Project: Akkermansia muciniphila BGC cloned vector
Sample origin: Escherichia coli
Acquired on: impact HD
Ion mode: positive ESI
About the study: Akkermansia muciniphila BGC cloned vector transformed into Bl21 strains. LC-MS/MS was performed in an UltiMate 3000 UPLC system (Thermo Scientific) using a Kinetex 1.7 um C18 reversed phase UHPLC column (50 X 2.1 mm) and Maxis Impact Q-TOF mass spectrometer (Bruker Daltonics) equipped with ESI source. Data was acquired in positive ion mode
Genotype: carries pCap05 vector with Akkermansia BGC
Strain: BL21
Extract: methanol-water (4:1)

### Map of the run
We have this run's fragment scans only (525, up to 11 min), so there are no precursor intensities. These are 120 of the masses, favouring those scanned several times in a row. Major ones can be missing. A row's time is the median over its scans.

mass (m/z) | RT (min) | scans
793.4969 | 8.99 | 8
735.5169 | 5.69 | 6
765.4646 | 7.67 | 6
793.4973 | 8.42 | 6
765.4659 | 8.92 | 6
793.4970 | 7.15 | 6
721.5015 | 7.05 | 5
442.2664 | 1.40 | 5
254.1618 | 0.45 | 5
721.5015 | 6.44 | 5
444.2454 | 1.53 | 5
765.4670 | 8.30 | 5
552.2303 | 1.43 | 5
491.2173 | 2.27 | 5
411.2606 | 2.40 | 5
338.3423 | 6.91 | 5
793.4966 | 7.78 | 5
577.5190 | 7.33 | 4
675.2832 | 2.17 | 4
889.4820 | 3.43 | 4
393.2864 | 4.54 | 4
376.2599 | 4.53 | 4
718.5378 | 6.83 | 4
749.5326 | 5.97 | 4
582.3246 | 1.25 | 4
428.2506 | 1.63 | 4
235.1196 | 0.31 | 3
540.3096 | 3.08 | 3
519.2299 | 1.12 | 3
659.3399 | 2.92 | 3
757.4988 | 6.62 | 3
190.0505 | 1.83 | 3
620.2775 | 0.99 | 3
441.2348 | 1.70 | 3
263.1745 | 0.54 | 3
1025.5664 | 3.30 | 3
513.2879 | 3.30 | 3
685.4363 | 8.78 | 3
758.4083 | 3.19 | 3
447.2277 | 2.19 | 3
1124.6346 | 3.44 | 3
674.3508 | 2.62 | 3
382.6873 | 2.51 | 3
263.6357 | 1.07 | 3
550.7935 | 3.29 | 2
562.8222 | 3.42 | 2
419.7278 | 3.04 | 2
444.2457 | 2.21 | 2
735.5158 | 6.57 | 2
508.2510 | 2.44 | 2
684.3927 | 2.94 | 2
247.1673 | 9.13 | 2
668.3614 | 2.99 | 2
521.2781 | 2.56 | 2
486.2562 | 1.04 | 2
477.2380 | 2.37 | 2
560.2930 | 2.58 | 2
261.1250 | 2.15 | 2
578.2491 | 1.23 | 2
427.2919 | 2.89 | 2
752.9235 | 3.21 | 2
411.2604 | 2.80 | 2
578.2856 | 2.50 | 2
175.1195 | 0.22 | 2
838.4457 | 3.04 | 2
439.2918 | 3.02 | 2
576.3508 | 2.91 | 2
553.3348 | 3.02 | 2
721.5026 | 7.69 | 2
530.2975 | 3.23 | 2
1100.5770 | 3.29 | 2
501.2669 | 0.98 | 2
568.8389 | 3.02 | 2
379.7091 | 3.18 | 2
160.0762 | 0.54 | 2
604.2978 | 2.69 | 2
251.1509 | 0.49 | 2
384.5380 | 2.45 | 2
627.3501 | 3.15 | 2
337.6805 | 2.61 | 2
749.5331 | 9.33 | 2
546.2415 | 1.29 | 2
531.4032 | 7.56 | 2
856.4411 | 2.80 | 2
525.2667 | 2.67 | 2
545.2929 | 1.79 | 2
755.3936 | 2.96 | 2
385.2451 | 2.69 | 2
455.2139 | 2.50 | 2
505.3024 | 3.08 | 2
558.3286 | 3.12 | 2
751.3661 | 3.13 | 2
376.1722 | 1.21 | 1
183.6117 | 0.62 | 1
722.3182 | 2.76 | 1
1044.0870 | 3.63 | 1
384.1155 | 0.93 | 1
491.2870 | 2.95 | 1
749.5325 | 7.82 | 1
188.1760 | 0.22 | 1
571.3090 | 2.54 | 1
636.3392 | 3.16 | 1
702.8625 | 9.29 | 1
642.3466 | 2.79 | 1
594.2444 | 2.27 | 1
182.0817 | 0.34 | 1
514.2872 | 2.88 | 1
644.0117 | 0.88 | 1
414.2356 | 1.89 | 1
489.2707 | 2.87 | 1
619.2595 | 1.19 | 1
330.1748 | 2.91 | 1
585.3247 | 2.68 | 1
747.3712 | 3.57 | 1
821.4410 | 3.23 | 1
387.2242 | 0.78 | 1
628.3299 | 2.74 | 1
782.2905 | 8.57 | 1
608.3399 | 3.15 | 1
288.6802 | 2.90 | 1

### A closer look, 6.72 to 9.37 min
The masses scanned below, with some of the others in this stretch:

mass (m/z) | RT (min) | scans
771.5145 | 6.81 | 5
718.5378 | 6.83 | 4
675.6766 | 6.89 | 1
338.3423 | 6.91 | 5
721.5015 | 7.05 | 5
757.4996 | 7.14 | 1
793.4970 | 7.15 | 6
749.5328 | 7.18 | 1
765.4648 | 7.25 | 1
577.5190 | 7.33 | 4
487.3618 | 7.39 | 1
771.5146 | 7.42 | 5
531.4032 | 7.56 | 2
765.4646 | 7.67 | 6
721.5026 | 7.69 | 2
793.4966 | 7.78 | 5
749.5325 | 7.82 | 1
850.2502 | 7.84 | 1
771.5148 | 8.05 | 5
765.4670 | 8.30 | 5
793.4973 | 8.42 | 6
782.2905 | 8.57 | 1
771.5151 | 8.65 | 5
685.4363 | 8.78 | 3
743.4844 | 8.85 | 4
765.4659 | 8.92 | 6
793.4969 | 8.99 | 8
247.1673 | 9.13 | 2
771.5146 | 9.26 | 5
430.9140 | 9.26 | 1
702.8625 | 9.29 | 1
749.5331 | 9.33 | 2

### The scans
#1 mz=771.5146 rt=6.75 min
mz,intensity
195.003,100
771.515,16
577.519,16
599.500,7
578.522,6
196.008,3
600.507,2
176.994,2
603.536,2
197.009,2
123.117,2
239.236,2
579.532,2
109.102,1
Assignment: Ion C40H77NaO10P+, likely [M+Na]+ of C40H77O10P; structure open. (p = 0.89) Class: Glycerophospholipids.

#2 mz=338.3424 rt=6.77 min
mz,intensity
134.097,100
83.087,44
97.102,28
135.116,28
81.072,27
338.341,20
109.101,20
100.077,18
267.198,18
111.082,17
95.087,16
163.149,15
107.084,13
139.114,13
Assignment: The ion is C22H44NO+.

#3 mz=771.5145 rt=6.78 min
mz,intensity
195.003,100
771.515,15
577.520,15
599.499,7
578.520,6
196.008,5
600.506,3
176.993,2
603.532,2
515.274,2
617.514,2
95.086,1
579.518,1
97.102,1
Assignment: Ion C40H77NaO10P+, likely [M+Na]+ of C40H77O10P; structure open. (p = 0.89) Class: Glycerophospholipids.

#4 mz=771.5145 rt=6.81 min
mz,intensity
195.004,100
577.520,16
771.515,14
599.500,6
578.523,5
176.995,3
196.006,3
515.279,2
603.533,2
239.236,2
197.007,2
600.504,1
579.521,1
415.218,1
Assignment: Ion C40H77NaO10P+, likely [M+Na]+ of C40H77O10P; structure open. (p = 0.89) Class: Glycerophospholipids.

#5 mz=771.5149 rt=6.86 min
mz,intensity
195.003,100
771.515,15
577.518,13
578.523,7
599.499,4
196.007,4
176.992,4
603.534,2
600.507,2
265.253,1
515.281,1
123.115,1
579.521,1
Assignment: Ion C40H77NaO10P+, likely [M+Na]+ of C40H77O10P; structure open. (p = 0.89) Class: Glycerophospholipids.

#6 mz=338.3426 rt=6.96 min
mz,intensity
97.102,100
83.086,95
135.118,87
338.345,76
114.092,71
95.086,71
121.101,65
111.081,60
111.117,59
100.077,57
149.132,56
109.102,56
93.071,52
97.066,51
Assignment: Ion C22H44NO+, likely [M+H]+ of C22H43NO; structure open. (p = 0.96)

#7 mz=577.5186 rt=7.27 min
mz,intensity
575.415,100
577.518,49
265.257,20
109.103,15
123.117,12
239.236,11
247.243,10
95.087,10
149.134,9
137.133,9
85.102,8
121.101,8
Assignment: Best ion formula, uncertain: C37H69O4+. This spectrum alone may not be enough to confirm it.

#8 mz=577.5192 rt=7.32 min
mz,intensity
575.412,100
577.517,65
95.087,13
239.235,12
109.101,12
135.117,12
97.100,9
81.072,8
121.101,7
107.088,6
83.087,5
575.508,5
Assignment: Fragments with one fitting formula: 135.117 C10H15+, 109.101 C8H13+.

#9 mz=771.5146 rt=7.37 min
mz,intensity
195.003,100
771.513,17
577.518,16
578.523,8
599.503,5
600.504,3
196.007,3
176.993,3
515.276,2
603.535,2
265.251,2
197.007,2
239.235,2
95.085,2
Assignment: Ion C40H77NaO10P+, likely [M+Na]+ of C40H77O10P; structure open. (p = 0.89)

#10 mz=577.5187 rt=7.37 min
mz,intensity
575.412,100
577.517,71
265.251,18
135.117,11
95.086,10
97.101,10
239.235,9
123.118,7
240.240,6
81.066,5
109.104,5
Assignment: Fragments with one fitting formula: 135.117 C10H15+, 123.118 C9H15+, 97.101 C7H13+, 95.086 C7H11+.

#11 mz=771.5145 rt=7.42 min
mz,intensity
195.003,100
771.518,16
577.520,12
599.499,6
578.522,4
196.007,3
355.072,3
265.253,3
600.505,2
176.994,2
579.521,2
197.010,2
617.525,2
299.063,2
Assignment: Ion C40H77NaO10P+, likely [M+Na]+ of C40H77O10P; structure open. (p = 0.89) Class: Glycerophospholipids.

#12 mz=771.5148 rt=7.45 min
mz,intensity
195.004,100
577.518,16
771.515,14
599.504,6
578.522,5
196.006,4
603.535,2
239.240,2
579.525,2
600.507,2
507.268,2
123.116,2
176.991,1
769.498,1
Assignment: Ion C40H77NaO10P+, likely [M+Na]+ of C40H77O10P; structure open. (p = 0.89) Class: Glycerophospholipids.

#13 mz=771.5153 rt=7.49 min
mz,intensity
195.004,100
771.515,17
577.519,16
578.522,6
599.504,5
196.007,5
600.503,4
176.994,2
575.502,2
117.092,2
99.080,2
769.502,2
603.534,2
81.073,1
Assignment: Ion C40H77NaO10P+, likely [M+Na]+ of C40H77O10P; structure open. (p = 0.89) Class: Glycerophospholipids.

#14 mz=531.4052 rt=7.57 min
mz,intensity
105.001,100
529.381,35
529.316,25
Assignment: Ion C30H59O5S+, likely [M+H]+ of C30H58O5S; structure open. A better scan would help confirm this. (p = 0.87).
Possible structures for C30H58O5S [M+H]+ (probability):
Didodecyl 3,3'-sulphinylbispropionate, CCCCCCCCCCCCOC(=O)CC[S+]([O-])CCC(=O)OCCCCCCCCCCCC (0.11)
CCCCCCCCCCCCOC(=O)CCSCC(O)C(=O)OCCCCCCCCCCCC (0.09)
CCCCCCCCCCCCOC(=O)CCSCCC(=O)OCCCCCCCCCCCCO (in silico) (0.05)
CCCCCCCCCCCCOC(=O)CCSCCC(OCCCCCCCCCCCC)=[O+][O-] (0.03)
CCCCCCCCCCCCOC(=O)CCSCCC(=O)OCCCCCCC(O)CCCCC (0.03)
other (0.69)

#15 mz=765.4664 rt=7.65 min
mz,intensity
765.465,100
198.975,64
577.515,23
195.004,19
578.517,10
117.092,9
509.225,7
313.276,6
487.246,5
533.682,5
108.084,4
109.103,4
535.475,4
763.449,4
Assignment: Fragments with one fitting formula: 117.092 C6H13O2+, 109.103 C8H13+.

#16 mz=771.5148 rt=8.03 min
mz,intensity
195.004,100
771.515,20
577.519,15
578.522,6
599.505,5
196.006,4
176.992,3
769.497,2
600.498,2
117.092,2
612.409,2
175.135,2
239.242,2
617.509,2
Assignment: Ion C40H77NaO10P+, likely [M+Na]+ of C40H77O10P; structure open. (p = 0.88)

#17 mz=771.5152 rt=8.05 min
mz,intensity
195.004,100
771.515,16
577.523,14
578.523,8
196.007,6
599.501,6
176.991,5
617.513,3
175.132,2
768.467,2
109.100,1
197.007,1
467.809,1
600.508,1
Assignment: Ion C40H77NaO10P+, likely [M+Na]+ of C40H77O10P; structure open. (p = 0.89)

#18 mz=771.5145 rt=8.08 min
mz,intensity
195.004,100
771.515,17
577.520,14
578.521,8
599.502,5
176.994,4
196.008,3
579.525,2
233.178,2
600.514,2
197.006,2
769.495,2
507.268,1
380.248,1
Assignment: Ion C40H77NaO10P+, likely [M+Na]+ of C40H77O10P; structure open. (p = 0.89) Class: Glycerophospholipids.

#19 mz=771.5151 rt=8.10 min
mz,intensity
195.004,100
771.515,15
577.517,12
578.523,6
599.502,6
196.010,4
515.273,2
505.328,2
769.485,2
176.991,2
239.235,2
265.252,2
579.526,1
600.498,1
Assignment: Ion C40H77NaO10P+, likely [M+Na]+ of C40H77O10P; structure open. (p = 0.89)

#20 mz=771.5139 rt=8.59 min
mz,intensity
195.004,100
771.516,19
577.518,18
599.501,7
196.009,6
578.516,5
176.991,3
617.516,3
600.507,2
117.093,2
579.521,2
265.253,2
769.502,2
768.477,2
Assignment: Ion C40H77NaO10P+, likely [M+Na]+ of C40H77O10P; structure open. (p = 0.89) Class: Glycerophospholipids.

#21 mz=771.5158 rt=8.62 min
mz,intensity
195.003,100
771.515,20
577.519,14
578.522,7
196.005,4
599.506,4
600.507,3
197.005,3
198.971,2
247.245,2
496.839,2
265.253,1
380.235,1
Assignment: Ion C40H77NaO10P+, likely [M+Na]+ of C40H77O10P; structure open. (p = 0.89) Class: Glycerophospholipids.

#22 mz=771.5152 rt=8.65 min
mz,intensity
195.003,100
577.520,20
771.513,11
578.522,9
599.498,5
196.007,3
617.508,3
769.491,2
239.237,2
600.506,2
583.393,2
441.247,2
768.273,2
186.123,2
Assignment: Ion C40H77NaO10P+, likely [M+Na]+ of C40H77O10P; structure open. (p = 0.89) Class: Glycerophospholipids.

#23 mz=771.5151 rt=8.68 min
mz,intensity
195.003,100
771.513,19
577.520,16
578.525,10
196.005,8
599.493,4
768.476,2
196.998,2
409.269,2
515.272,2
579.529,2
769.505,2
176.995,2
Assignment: Ion C40H77NaO10P+, likely [M+Na]+ of C40H77O10P; structure open. (p = 0.89)

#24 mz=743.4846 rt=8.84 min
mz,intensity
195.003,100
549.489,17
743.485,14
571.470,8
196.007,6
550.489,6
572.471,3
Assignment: Ion C38H73NaO10P+, likely [M+Na]+ of C38H73O10P; structure open. (p = 0.90) Class: Glycerophospholipids. A better scan would help confirm this.

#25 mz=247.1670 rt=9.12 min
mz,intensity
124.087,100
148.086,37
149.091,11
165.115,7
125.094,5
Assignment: Best ion formula, uncertain: C12H19N6+. (p = 0.74)

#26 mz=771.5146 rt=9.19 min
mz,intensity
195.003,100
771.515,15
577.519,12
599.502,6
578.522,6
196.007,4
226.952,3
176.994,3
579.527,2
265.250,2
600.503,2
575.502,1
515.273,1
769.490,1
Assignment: Ion C40H77NaO10P+, likely [M+Na]+ of C40H77O10P; structure open. (p = 0.89) Class: Glycerophospholipids.

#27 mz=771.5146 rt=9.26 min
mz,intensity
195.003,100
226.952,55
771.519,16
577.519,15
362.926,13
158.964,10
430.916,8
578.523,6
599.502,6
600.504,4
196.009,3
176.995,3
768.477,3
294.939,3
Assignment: Best ion formula, uncertain: C40H77NaO10P+.

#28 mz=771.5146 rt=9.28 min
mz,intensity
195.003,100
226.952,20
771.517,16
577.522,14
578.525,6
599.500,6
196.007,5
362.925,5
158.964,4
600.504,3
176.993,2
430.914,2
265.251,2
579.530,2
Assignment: Ion C40H77NaO10P+, likely [M+Na]+ of C40H77O10P; structure open. (p = 0.87) Class: Glycerophospholipids.

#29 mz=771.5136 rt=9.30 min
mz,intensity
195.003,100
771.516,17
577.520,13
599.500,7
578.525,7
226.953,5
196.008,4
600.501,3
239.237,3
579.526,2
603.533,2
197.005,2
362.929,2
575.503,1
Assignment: Ion C40H77NaO10P+, likely [M+Na]+ of C40H77O10P; structure open. (p = 0.89) Class: Glycerophospholipids.

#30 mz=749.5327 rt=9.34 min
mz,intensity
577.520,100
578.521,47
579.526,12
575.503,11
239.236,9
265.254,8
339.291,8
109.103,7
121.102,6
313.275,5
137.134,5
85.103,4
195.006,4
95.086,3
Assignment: Best ion formula, uncertain: C40H78O10P+.

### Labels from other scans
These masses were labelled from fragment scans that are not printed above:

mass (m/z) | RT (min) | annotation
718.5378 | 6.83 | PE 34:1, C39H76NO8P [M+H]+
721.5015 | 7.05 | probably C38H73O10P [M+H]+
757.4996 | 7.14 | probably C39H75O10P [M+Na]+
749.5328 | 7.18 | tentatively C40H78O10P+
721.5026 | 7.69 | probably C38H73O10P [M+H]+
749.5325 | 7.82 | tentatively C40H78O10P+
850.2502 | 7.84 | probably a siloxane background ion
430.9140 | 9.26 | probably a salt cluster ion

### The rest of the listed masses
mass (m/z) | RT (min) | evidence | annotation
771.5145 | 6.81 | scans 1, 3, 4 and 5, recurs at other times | probably C40H77O10P [M+Na]+ (perhaps background, or a peak's tail)
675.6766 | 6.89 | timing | probably [2M+H]+ of the molecule that gives 338.3423 (C22H43NO)
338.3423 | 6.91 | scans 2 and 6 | probably C22H43NO [M+H]+
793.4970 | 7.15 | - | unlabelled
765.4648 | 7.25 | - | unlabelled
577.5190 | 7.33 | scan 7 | tentatively C37H69O4+
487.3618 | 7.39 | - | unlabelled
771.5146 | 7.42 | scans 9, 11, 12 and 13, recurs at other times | probably C40H77O10P [M+Na]+ (perhaps background, or a peak's tail)
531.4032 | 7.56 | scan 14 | probably C30H58O5S [M+H]+
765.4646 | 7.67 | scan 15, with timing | probably [M+2Na-H]+ of the molecule that gives 721.5026 (C38H73O10P)
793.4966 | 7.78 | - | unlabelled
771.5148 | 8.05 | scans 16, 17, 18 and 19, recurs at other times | probably C40H77O10P [M+Na]+ (perhaps background, or a peak's tail)
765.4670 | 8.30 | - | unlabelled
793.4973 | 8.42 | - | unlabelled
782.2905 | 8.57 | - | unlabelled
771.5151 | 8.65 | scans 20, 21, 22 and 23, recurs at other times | probably C40H77O10P [M+Na]+ (perhaps background, or a peak's tail)
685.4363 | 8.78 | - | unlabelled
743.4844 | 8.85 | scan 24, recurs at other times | probably C38H73O10P [M+Na]+ (perhaps background, or a peak's tail)
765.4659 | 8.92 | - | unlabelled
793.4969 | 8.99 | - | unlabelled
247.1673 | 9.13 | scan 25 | tentatively C12H19N6+
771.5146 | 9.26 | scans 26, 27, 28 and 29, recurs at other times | probably C40H77O10P [M+Na]+ (perhaps background, or a peak's tail)
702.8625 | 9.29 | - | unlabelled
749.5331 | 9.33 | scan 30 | tentatively C40H78O10P+

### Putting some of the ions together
- At 6.91 min, 2 masses probably come from one molecule, C22H43NO: 338.3423 [M+H]+ and 675.6766 [2M+H]+.
- At 7.69 min, 2 masses probably come from one molecule, C38H73O10P: 721.5026 [M+H]+ and 765.4646 [M+2Na-H]+.